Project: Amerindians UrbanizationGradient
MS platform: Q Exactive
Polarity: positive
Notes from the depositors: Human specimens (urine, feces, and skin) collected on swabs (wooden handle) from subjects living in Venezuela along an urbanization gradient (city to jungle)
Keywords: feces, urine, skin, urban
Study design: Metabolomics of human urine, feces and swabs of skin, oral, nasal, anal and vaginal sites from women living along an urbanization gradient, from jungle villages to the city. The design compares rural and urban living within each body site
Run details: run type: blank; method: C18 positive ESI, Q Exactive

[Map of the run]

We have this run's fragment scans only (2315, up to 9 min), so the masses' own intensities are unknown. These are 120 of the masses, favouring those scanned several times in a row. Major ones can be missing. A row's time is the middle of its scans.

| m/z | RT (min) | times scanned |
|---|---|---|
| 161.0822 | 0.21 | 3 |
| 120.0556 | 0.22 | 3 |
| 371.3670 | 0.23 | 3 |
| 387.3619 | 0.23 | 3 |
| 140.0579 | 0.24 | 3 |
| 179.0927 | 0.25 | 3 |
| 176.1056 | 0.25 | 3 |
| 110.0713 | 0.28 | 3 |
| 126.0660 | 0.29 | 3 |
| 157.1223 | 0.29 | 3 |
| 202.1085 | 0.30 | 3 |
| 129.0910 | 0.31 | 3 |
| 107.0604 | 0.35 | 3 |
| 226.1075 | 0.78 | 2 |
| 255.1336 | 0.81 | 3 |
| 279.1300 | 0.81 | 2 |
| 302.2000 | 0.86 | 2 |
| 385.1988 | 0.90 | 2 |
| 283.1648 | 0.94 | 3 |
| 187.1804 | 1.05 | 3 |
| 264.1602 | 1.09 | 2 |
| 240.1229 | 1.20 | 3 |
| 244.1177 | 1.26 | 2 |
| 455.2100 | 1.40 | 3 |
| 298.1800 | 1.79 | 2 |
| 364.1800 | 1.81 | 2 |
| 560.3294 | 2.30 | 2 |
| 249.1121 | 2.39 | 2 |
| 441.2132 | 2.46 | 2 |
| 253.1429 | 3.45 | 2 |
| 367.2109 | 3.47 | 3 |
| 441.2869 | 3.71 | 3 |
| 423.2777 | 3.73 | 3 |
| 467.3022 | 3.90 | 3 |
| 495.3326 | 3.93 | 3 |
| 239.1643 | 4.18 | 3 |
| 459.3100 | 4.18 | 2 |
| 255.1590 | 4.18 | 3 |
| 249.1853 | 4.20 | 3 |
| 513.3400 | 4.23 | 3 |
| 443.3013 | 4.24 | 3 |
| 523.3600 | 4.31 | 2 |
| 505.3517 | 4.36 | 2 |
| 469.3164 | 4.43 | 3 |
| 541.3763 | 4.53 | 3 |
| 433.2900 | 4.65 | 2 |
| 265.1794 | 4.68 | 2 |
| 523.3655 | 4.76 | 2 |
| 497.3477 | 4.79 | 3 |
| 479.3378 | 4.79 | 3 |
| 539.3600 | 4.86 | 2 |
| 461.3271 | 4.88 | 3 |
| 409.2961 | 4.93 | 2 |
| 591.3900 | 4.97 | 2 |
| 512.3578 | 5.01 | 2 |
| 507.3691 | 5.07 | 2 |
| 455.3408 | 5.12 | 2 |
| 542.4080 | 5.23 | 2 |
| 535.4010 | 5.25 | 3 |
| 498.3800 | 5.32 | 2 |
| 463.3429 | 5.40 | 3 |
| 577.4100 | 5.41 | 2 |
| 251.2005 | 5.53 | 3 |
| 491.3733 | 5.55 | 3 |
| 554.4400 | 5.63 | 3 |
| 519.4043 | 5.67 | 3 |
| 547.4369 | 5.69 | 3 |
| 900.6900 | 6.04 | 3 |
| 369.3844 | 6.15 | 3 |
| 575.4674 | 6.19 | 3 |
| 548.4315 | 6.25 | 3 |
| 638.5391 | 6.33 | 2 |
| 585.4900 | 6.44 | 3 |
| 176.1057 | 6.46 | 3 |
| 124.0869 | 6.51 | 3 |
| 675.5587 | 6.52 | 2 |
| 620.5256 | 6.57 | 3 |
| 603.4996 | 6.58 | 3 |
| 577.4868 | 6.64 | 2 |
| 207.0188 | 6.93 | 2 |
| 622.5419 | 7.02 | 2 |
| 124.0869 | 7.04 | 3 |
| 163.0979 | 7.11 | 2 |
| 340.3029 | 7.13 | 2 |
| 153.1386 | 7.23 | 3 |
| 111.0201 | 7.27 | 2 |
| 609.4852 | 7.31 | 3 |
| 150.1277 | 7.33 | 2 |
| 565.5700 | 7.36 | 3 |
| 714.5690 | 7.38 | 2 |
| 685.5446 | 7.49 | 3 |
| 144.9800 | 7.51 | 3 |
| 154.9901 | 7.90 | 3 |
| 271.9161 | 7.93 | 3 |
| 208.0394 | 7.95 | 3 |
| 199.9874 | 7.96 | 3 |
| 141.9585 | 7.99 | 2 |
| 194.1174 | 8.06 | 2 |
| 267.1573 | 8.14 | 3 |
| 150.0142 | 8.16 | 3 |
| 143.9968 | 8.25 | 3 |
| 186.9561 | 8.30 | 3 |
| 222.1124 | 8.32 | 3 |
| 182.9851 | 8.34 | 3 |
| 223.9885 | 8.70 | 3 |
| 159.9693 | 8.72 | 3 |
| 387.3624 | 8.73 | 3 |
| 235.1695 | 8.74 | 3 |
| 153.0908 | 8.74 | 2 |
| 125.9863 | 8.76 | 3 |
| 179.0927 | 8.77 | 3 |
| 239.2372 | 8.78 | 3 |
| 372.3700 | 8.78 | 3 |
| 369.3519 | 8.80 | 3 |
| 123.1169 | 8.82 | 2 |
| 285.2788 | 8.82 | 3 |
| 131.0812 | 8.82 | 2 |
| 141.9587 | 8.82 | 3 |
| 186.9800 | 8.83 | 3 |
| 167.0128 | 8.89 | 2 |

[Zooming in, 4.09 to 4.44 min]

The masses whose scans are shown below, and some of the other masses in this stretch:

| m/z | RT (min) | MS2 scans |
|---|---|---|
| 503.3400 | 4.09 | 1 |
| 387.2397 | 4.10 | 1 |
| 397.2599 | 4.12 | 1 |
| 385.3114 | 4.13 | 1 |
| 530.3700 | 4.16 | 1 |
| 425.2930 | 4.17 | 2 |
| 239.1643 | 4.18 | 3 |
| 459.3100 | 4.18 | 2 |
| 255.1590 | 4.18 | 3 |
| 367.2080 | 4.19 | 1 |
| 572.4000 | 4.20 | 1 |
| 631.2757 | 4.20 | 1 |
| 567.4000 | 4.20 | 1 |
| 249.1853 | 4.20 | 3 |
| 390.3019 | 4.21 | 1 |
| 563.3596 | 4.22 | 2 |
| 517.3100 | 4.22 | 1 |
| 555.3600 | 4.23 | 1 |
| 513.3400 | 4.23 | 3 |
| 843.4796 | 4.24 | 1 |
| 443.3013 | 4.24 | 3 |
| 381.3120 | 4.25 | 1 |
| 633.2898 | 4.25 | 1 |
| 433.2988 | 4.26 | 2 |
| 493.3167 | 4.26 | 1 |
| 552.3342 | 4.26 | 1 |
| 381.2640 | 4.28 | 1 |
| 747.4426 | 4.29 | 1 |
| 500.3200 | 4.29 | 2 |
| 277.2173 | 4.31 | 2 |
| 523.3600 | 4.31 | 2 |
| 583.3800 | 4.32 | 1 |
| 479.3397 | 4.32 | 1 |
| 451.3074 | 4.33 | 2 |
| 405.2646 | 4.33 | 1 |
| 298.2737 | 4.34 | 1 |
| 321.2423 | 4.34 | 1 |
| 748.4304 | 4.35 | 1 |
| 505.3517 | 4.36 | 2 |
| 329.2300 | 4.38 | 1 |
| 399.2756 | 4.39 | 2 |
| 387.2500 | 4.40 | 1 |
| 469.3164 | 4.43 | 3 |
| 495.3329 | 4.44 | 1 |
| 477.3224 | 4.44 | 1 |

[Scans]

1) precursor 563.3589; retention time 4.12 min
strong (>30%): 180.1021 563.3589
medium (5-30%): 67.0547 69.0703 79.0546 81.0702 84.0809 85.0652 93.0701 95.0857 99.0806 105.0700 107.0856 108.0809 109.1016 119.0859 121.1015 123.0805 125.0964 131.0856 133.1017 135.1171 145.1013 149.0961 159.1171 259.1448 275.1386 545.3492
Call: Tentative formulas, best first: C33H47N4O4+ 0.19. Losses from the precursor: H2O to 545.3492. Small ions: 159.1171 C12H15+, 145.1013 C11H13+, 135.1171 C10H15+, 131.0856 C10H11+, 119.0859 C9H11+, 109.1016 C8H13+, 108.0809 C7H10N+, 107.0856 C8H11+, 105.0700 C8H9+, 95.0857 C7H11+, 93.0701 C7H9+, 84.0809 C5H10N+, 81.0702 C6H9+, 79.0546 C6H7+, 69.0703 C5H9+, 67.0547 C5H7+.

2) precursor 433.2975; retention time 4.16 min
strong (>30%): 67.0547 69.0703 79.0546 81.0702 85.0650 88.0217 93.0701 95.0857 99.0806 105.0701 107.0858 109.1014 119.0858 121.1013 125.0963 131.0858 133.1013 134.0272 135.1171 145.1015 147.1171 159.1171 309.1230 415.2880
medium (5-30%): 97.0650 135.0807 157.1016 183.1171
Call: Ion formula C26H41O5+; adduct and structure open. Confidence 1.00.
Fragment ions:
183.1171: C14H15+
159.1171: C12H15+
157.1016: C12H13+
147.1171: C11H15+
145.1015: C11H13+
135.1171: C10H15+
135.0807: C9H11O+
131.0858: C10H11+
125.0963: C8H13O+
119.0858: C9H11+
109.1014: C8H13+
107.0858: C8H11+
105.0701: C8H9+
99.0806: C6H11O+
97.0650: C6H9O+
95.0857: C7H11+
93.0701: C7H9+
85.0650: C5H9O+
81.0702: C6H9+
79.0546: C6H7+
69.0703: C5H9+
67.0547: C5H7+

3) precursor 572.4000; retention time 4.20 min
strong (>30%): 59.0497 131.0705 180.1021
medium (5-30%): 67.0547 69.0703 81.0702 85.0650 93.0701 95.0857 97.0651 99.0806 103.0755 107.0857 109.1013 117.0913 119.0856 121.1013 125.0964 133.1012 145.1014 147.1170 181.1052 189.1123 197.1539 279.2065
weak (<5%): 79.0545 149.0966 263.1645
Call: Ion formula C27H58NO11+; adduct and structure open. A better scan would help confirm this. Confidence 0.92.
Fragment ions:
263.1645: C16H23O3+
197.1539: C12H21O2+
189.1123: C9H17O4+
180.1021: C10H14NO2+
149.0966: C10H13O+
147.1170: C11H15+
145.1014: C11H13+
131.0705: C6H11O3+
125.0964: C8H13O+
119.0856: C9H11+
117.0913: C6H13O2+
109.1013: C8H13+
107.0857: C8H11+
103.0755: C5H11O2+
99.0806: C6H11O+
97.0651: C6H9O+
95.0857: C7H11+
93.0701: C7H9+
85.0650: C5H9O+
81.0702: C6H9+
79.0545: C6H7+
69.0703: C5H9+
67.0547: C5H7+
59.0497: C3H7O+

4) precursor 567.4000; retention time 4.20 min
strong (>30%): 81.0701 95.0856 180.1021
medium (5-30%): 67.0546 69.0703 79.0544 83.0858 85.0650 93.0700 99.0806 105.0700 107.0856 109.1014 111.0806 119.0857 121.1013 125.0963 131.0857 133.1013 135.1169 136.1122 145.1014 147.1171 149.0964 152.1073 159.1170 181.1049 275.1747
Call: Tentative composition C31H55N2O7+. Confidence 0.53.
Fragment ions:
275.1747: C16H23N2O2+
180.1021: C10H14NO2+
159.1170: C12H15+
152.1073: C9H14NO+
149.0964: C10H13O+
147.1171: C11H15+
145.1014: C11H13+
136.1122: C9H14N+
135.1169: C10H15+
131.0857: C10H11+
125.0963: C8H13O+
119.0857: C9H11+
111.0806: C7H11O+
109.1014: C8H13+
107.0856: C8H11+
105.0700: C8H9+
99.0806: C6H11O+
95.0856: C7H11+
93.0700: C7H9+
85.0650: C5H9O+
83.0858: C6H11+
81.0701: C6H9+
79.0544: C6H7+
69.0703: C5H9+
67.0546: C5H7+
Candidates for C31H51NO7 [M+NH4]+, with the chance of each:
11% C=CC=CC(C)C(OC(N)=O)C(C)C(O)C(C)CC(C)=CC(C)C(O)C(C)C=CC(O)CC1CCCC(=O)O1
3% CCC(O)C(C)C1OC1CC(C)C=CC=C(C)C1CC=CC(OC(C)=O)C(C)(O)CCC(O)CC(=O)N1CC
86% something else

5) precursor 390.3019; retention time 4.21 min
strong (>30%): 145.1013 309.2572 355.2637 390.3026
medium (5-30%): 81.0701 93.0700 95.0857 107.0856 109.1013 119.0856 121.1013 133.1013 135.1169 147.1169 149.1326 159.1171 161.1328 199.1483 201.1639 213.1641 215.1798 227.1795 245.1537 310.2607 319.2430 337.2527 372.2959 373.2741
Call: Ion formula C24H40NO3+; adduct and structure open. Confidence 0.98.
Fragment ions:
390.3026: precursor
373.2741: C24H37O3+ loss of NH3
355.2637: C24H35O2+ loss of H2O + NH3
337.2527: C24H33O+ loss of 2 H2O + NH3
319.2430: C24H31+
309.2572: C23H33+
245.1537: C16H21O2+
227.1795: C17H23+
215.1798: C16H23+
213.1641: C16H21+
201.1639: C15H21+
199.1483: C15H19+
161.1328: C12H17+
159.1171: C12H15+
149.1326: C11H17+
147.1169: C11H15+
145.1013: C11H13+
135.1169: C10H15+
119.0856: C9H11+
109.1013: C8H13+
107.0856: C8H11+
95.0857: C7H11+
93.0700: C7H9+
81.0701: C6H9+
Candidates, with the chance of each:
7% CC(CCC(=O)O)C1CCC2C3=CCC4CCCCC4(C)C3CC(=O)C21C as [M+NH4]+ (in silico)
3% CC(CCC(=O)O)C1CCC2C3CCC4CC(N)CCC4(C)C3CC(=O)C12C as [M+H]+ (in silico)
90% something else

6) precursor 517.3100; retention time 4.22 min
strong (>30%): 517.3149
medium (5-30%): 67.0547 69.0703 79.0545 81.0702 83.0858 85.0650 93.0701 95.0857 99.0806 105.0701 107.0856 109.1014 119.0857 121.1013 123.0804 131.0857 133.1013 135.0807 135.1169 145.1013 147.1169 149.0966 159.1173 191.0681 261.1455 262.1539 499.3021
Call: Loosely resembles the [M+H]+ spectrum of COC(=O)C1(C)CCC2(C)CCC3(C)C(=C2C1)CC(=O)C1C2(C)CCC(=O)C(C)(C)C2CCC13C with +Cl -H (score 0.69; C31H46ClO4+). Tentative formulas, best first: C25H45N2O9+ 0.23. Losses from the precursor: H2O to 499.3021. Small ions: 159.1173 C12H15+, 149.0966 C10H13O+, 147.1169 C11H15+, 145.1013 C11H13+, 135.1169 C10H15+, 131.0857 C10H11+, 119.0857 C9H11+, 109.1014 C8H13+, 107.0856 C8H11+, 105.0701 C8H9+, 95.0857 C7H11+, 93.0701 C7H9+, 83.0858 C6H11+, 81.0702 C6H9+, 79.0545 C6H7+, 69.0703 C5H9+, 67.0547 C5H7+.

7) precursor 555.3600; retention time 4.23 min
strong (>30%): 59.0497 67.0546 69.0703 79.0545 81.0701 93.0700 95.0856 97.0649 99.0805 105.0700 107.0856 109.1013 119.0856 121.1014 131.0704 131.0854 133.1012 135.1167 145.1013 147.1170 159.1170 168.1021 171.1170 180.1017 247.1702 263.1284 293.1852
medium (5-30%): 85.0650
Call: Small ions: 171.1170 C13H15+, 159.1170 C12H15+, 147.1170 C11H15+, 145.1013 C11H13+, 135.1167 C10H15+, 131.0854 C10H11+, 119.0856 C9H11+, 109.1013 C8H13+, 107.0856 C8H11+, 105.0700 C8H9+, 95.0856 C7H11+, 93.0700 C7H9+, 81.0701 C6H9+, 79.0545 C6H7+, 69.0703 C5H9+, 67.0546 C5H7+, 59.0497 C3H7O+.

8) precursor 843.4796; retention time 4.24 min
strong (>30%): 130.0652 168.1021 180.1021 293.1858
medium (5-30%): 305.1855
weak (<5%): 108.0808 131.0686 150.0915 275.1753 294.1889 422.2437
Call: Tentative composition C50H63N6O6+. Confidence 0.73.
Fragment ions:
305.1855: C17H25N2O3+
293.1858: C16H25N2O3+
275.1753: C16H23N2O2+
180.1021: C10H14NO2+
168.1021: C9H14NO2+
130.0652: C9H8N+

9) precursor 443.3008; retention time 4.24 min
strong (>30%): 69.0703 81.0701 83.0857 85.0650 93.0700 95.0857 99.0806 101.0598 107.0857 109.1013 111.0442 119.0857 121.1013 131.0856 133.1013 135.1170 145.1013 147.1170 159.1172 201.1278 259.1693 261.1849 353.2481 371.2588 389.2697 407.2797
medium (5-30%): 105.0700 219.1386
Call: Tentative composition C24H43O7+. A better scan would help confirm this. Confidence 0.67.
Fragment ions:
407.2797: C24H39O5+ loss of 2 H2O
389.2697: C24H37O4+ loss of 3 H2O
371.2588: C24H35O3+
353.2481: C24H33O2+
219.1386: C14H19O2+
201.1278: C14H17O+
159.1172: C12H15+
147.1170: C11H15+
145.1013: C11H13+
135.1170: C10H15+
131.0856: C10H11+
119.0857: C9H11+
111.0442: C6H7O2+
109.1013: C8H13+
107.0857: C8H11+
105.0700: C8H9+
101.0598: C5H9O2+
99.0806: C6H11O+
95.0857: C7H11+
93.0700: C7H9+
85.0650: C5H9O+
83.0857: C6H11+
81.0701: C6H9+
69.0703: C5H9+

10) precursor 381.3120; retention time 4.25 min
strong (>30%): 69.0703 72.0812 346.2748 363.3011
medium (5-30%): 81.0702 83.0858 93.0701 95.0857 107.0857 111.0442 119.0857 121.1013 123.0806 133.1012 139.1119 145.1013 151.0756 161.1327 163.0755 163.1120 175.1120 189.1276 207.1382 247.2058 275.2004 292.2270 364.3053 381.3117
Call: Tentative composition C22H41N2O3+. Confidence 0.56.
Fragment ions:
381.3117: precursor
363.3011: C22H39N2O2+ loss of H2O
346.2748: C22H36NO2+ loss of H2O + NH3
292.2270: C18H30NO2+ loss of C4H11NO
247.2058: C17H27O+
207.1382: C13H19O2+
189.1276: C13H17O+
175.1120: C12H15O+
163.1120: C11H15O+
163.0755: C10H11O2+
161.1327: C12H17+
151.0756: C9H11O2+
145.1013: C11H13+
139.1119: C9H15O+
123.0806: C8H11O+
119.0857: C9H11+
111.0442: C6H7O2+
107.0857: C8H11+
95.0857: C7H11+
93.0701: C7H9+
83.0858: C6H11+
81.0702: C6H9+
72.0812: C4H10N+
69.0703: C5H9+

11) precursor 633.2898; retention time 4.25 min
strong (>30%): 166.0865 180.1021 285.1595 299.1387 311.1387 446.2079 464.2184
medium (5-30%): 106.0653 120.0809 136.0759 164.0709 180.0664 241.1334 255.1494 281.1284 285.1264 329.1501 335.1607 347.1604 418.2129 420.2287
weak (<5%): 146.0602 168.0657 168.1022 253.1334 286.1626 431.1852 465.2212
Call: Ion formula C34H41N4O8+; adduct and structure open. Confidence 0.92.
Fragment ions:
464.2184: C26H30N3O5+
446.2079: C26H28N3O4+
431.1852: C27H27O5+
420.2287: C25H30N3O3+
418.2129: C25H28N3O3+
347.1604: C18H23N2O5+
335.1607: C17H23N2O5+
329.1501: C18H21N2O4+
311.1387: C18H19N2O3+
299.1387: C17H19N2O3+
285.1595: C17H21N2O2+
281.1284: C17H17N2O2+
255.1494: C16H19N2O+
253.1334: C16H17N2O+
241.1334: C15H17N2O+
180.1021: C10H14NO2+
180.0664: C9H10NO3+
168.1022: C9H14NO2+
168.0657: C8H10NO3+
166.0865: C9H12NO2+
164.0709: C9H10NO2+
136.0759: C8H10NO+
120.0809: C8H10N+
106.0653: C7H8N+

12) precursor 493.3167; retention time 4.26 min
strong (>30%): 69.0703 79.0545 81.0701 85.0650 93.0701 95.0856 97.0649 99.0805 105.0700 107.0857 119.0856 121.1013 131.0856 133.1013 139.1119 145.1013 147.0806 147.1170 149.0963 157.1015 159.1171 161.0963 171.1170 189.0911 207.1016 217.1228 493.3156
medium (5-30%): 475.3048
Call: C28H45O7+; most likely C28H44O7 as [M+H]+. No structure assigned. Confidence 0.70.
Fragment ions:
493.3156: precursor
475.3048: C28H43O6+ loss of H2O
217.1228: C14H17O2+
207.1016: C12H15O3+
189.0911: C12H13O2+
171.1170: C13H15+
161.0963: C11H13O+
159.1171: C12H15+
157.1015: C12H13+
149.0963: C10H13O+
147.1170: C11H15+
147.0806: C10H11O+
145.1013: C11H13+
139.1119: C9H15O+
131.0856: C10H11+
119.0856: C9H11+
107.0857: C8H11+
105.0700: C8H9+
99.0805: C6H11O+
97.0649: C6H9O+
95.0856: C7H11+
93.0701: C7H9+
85.0650: C5H9O+
81.0701: C6H9+
79.0545: C6H7+
69.0703: C5H9+

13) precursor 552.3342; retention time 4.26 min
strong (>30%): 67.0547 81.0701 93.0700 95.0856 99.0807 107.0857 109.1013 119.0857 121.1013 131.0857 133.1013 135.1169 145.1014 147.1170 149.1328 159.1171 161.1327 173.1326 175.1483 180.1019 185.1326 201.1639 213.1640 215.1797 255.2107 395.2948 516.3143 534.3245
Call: Ion formula C30H50NO6S+; adduct and structure open. A better scan would help confirm this. Confidence 0.91.
Fragment ions:
534.3245: C30H48NO5S+ loss of H2O
516.3143: C30H46NO4S+ loss of 2 H2O
395.2948: C27H39O2+
255.2107: C19H27+
215.1797: C16H23+
213.1640: C16H21+
201.1639: C15H21+
185.1326: C14H17+
180.1019: C10H14NO2+
175.1483: C13H19+
173.1326: C13H17+
161.1327: C12H17+
159.1171: C12H15+
149.1328: C11H17+
147.1170: C11H15+
145.1014: C11H13+
135.1169: C10H15+
131.0857: C10H11+
119.0857: C9H11+
109.1013: C8H13+
107.0857: C8H11+
99.0807: C6H11O+
95.0856: C7H11+
93.0700: C7H9+
81.0701: C6H9+
67.0547: C5H7+

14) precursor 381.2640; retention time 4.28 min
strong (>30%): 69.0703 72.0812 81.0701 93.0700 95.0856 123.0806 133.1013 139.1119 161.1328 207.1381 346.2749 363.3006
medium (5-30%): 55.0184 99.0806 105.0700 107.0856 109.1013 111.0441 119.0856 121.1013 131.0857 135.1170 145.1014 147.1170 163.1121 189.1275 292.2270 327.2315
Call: Ion formula C22H37O5+; adduct and structure open. Confidence 1.00.
Fragment ions:
327.2315: C22H31O2+ loss of 3 H2O
207.1381: C13H19O2+
189.1275: C13H17O+
163.1121: C11H15O+
161.1328: C12H17+
147.1170: C11H15+
145.1014: C11H13+
139.1119: C9H15O+
135.1170: C10H15+
131.0857: C10H11+
123.0806: C8H11O+
119.0856: C9H11+
111.0441: C6H7O2+
109.1013: C8H13+
107.0856: C8H11+
105.0700: C8H9+
99.0806: C6H11O+
95.0856: C7H11+
93.0700: C7H9+
81.0701: C6H9+
69.0703: C5H9+
55.0184: C3H3O+

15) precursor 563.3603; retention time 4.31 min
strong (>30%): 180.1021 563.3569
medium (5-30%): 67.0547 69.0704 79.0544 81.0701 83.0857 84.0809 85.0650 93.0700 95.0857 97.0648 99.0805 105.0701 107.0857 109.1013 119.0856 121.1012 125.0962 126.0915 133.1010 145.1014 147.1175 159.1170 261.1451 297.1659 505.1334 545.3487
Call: Losses from the precursor: H2O to 545.3487. Small ions: 159.1170 C12H15+, 147.1175 C11H15+, 145.1014 C11H13+, 119.0856 C9H11+, 109.1013 C8H13+, 107.0857 C8H11+, 105.0701 C8H9+, 95.0857 C7H11+, 93.0700 C7H9+, 84.0809 C5H10N+, 83.0857 C6H11+, 81.0701 C6H9+, 79.0544 C6H7+, 69.0704 C5H9+, 67.0547 C5H7+.

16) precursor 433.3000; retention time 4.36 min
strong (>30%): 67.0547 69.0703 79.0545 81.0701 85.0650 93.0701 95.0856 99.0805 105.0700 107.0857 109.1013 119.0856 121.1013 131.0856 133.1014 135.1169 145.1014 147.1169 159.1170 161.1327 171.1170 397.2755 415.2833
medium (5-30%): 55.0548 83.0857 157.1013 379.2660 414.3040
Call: Small ions: 171.1170 C13H15+, 161.1327 C12H17+, 159.1170 C12H15+, 157.1013 C12H13+, 147.1169 C11H15+, 145.1014 C11H13+, 135.1169 C10H15+, 131.0856 C10H11+, 119.0856 C9H11+, 109.1013 C8H13+, 107.0857 C8H11+, 105.0700 C8H9+, 95.0856 C7H11+, 93.0701 C7H9+, 83.0857 C6H11+, 81.0701 C6H9+, 79.0545 C6H7+, 69.0703 C5H9+, 67.0547 C5H7+, 55.0548 C4H7+.

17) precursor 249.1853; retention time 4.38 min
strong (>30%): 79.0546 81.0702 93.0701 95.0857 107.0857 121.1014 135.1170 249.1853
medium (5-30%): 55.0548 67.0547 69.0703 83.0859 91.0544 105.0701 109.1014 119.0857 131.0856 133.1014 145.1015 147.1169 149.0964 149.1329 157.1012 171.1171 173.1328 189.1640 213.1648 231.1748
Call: Ion formula C16H25O2+; adduct and structure open. Confidence 1.00.
Fragment ions:
249.1853: precursor
231.1748: C16H23O+ loss of H2O
213.1648: C16H21+ loss of 2 H2O
189.1640: C14H21+ loss of C2H4O2
173.1328: C13H17+ loss of C3H8O2
171.1171: C13H15+
149.1329: C11H17+
149.0964: C10H13O+
147.1169: C11H15+
145.1015: C11H13+
135.1170: C10H15+
131.0856: C10H11+
119.0857: C9H11+
109.1014: C8H13+
107.0857: C8H11+
105.0701: C8H9+
95.0857: C7H11+
93.0701: C7H9+
91.0544: C7H7+
83.0859: C6H11+
81.0702: C6H9+
79.0546: C6H7+
69.0703: C5H9+
67.0547: C5H7+
55.0548: C4H7+

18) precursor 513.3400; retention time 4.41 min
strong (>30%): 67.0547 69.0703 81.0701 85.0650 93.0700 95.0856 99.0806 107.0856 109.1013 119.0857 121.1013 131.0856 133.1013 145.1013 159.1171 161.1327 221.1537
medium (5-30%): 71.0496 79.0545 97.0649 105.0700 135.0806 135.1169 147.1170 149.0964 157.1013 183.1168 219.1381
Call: Tentative composition C28H49O8+. A better scan would help confirm this. Confidence 0.88.
Fragment ions:
221.1537: C14H21O2+
219.1381: C14H19O2+
183.1168: C14H15+
161.1327: C12H17+
159.1171: C12H15+
157.1013: C12H13+
149.0964: C10H13O+
147.1170: C11H15+
145.1013: C11H13+
135.1169: C10H15+
135.0806: C9H11O+
131.0856: C10H11+
119.0857: C9H11+
109.1013: C8H13+
107.0856: C8H11+
105.0700: C8H9+
99.0806: C6H11O+
97.0649: C6H9O+
95.0856: C7H11+
93.0700: C7H9+
85.0650: C5H9O+
81.0701: C6H9+
79.0545: C6H7+
71.0496: C4H7O+
69.0703: C5H9+
67.0547: C5H7+

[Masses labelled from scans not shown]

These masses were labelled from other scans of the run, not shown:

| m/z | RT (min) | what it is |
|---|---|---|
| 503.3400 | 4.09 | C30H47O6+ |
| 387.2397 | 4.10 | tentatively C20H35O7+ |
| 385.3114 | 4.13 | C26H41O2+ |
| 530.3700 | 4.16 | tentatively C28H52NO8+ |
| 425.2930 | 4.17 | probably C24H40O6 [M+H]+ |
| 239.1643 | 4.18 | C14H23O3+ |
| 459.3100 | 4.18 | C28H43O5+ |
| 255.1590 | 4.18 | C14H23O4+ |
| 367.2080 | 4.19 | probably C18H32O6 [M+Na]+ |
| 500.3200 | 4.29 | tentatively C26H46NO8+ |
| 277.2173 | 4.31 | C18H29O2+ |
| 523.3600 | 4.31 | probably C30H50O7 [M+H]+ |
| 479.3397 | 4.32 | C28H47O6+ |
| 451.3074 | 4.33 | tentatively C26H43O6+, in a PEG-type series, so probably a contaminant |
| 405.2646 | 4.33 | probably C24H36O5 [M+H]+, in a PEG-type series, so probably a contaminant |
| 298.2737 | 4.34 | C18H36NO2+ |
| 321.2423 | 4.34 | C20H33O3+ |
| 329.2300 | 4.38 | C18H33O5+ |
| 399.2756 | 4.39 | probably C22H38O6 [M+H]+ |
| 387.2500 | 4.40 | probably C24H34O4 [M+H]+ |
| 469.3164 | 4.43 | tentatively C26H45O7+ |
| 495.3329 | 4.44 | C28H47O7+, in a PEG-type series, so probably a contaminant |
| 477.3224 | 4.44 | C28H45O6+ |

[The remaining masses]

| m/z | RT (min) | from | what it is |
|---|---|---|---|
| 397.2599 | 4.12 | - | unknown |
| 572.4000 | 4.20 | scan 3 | probably C27H58NO11+ |
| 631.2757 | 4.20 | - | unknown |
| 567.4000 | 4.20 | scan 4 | tentatively C31H55N2O7+ |
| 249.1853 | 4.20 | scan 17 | C16H25O2+ |
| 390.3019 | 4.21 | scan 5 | C24H40NO3+ |
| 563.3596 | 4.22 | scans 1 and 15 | unknown |
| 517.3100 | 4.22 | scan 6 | unknown |
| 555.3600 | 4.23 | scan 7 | unknown |
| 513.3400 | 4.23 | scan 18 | tentatively C28H49O8+ |
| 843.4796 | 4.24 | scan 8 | tentatively C50H63N6O6+ |
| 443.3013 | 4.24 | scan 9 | tentatively C24H43O7+ |
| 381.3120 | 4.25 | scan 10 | tentatively C22H41N2O3+ |
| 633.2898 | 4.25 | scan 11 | C34H41N4O8+ |
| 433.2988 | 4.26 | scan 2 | C26H41O5+ |
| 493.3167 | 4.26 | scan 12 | probably C28H44O7 [M+H]+, in a PEG-type series, so probably a contaminant |
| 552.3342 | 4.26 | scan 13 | probably C30H50NO6S+ |
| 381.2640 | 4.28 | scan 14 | C22H37O5+ |
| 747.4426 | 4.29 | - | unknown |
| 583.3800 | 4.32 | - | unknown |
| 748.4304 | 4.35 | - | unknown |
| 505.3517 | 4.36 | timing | probably [M+H-H2O]+ of the molecule that gives 523.3600 (C30H50O7) |

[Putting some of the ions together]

- At 4.31 min, 2 masses probably come from one molecule, C30H50O7: 523.3600 [M+H]+ and 505.3517 [M+H-H2O]+.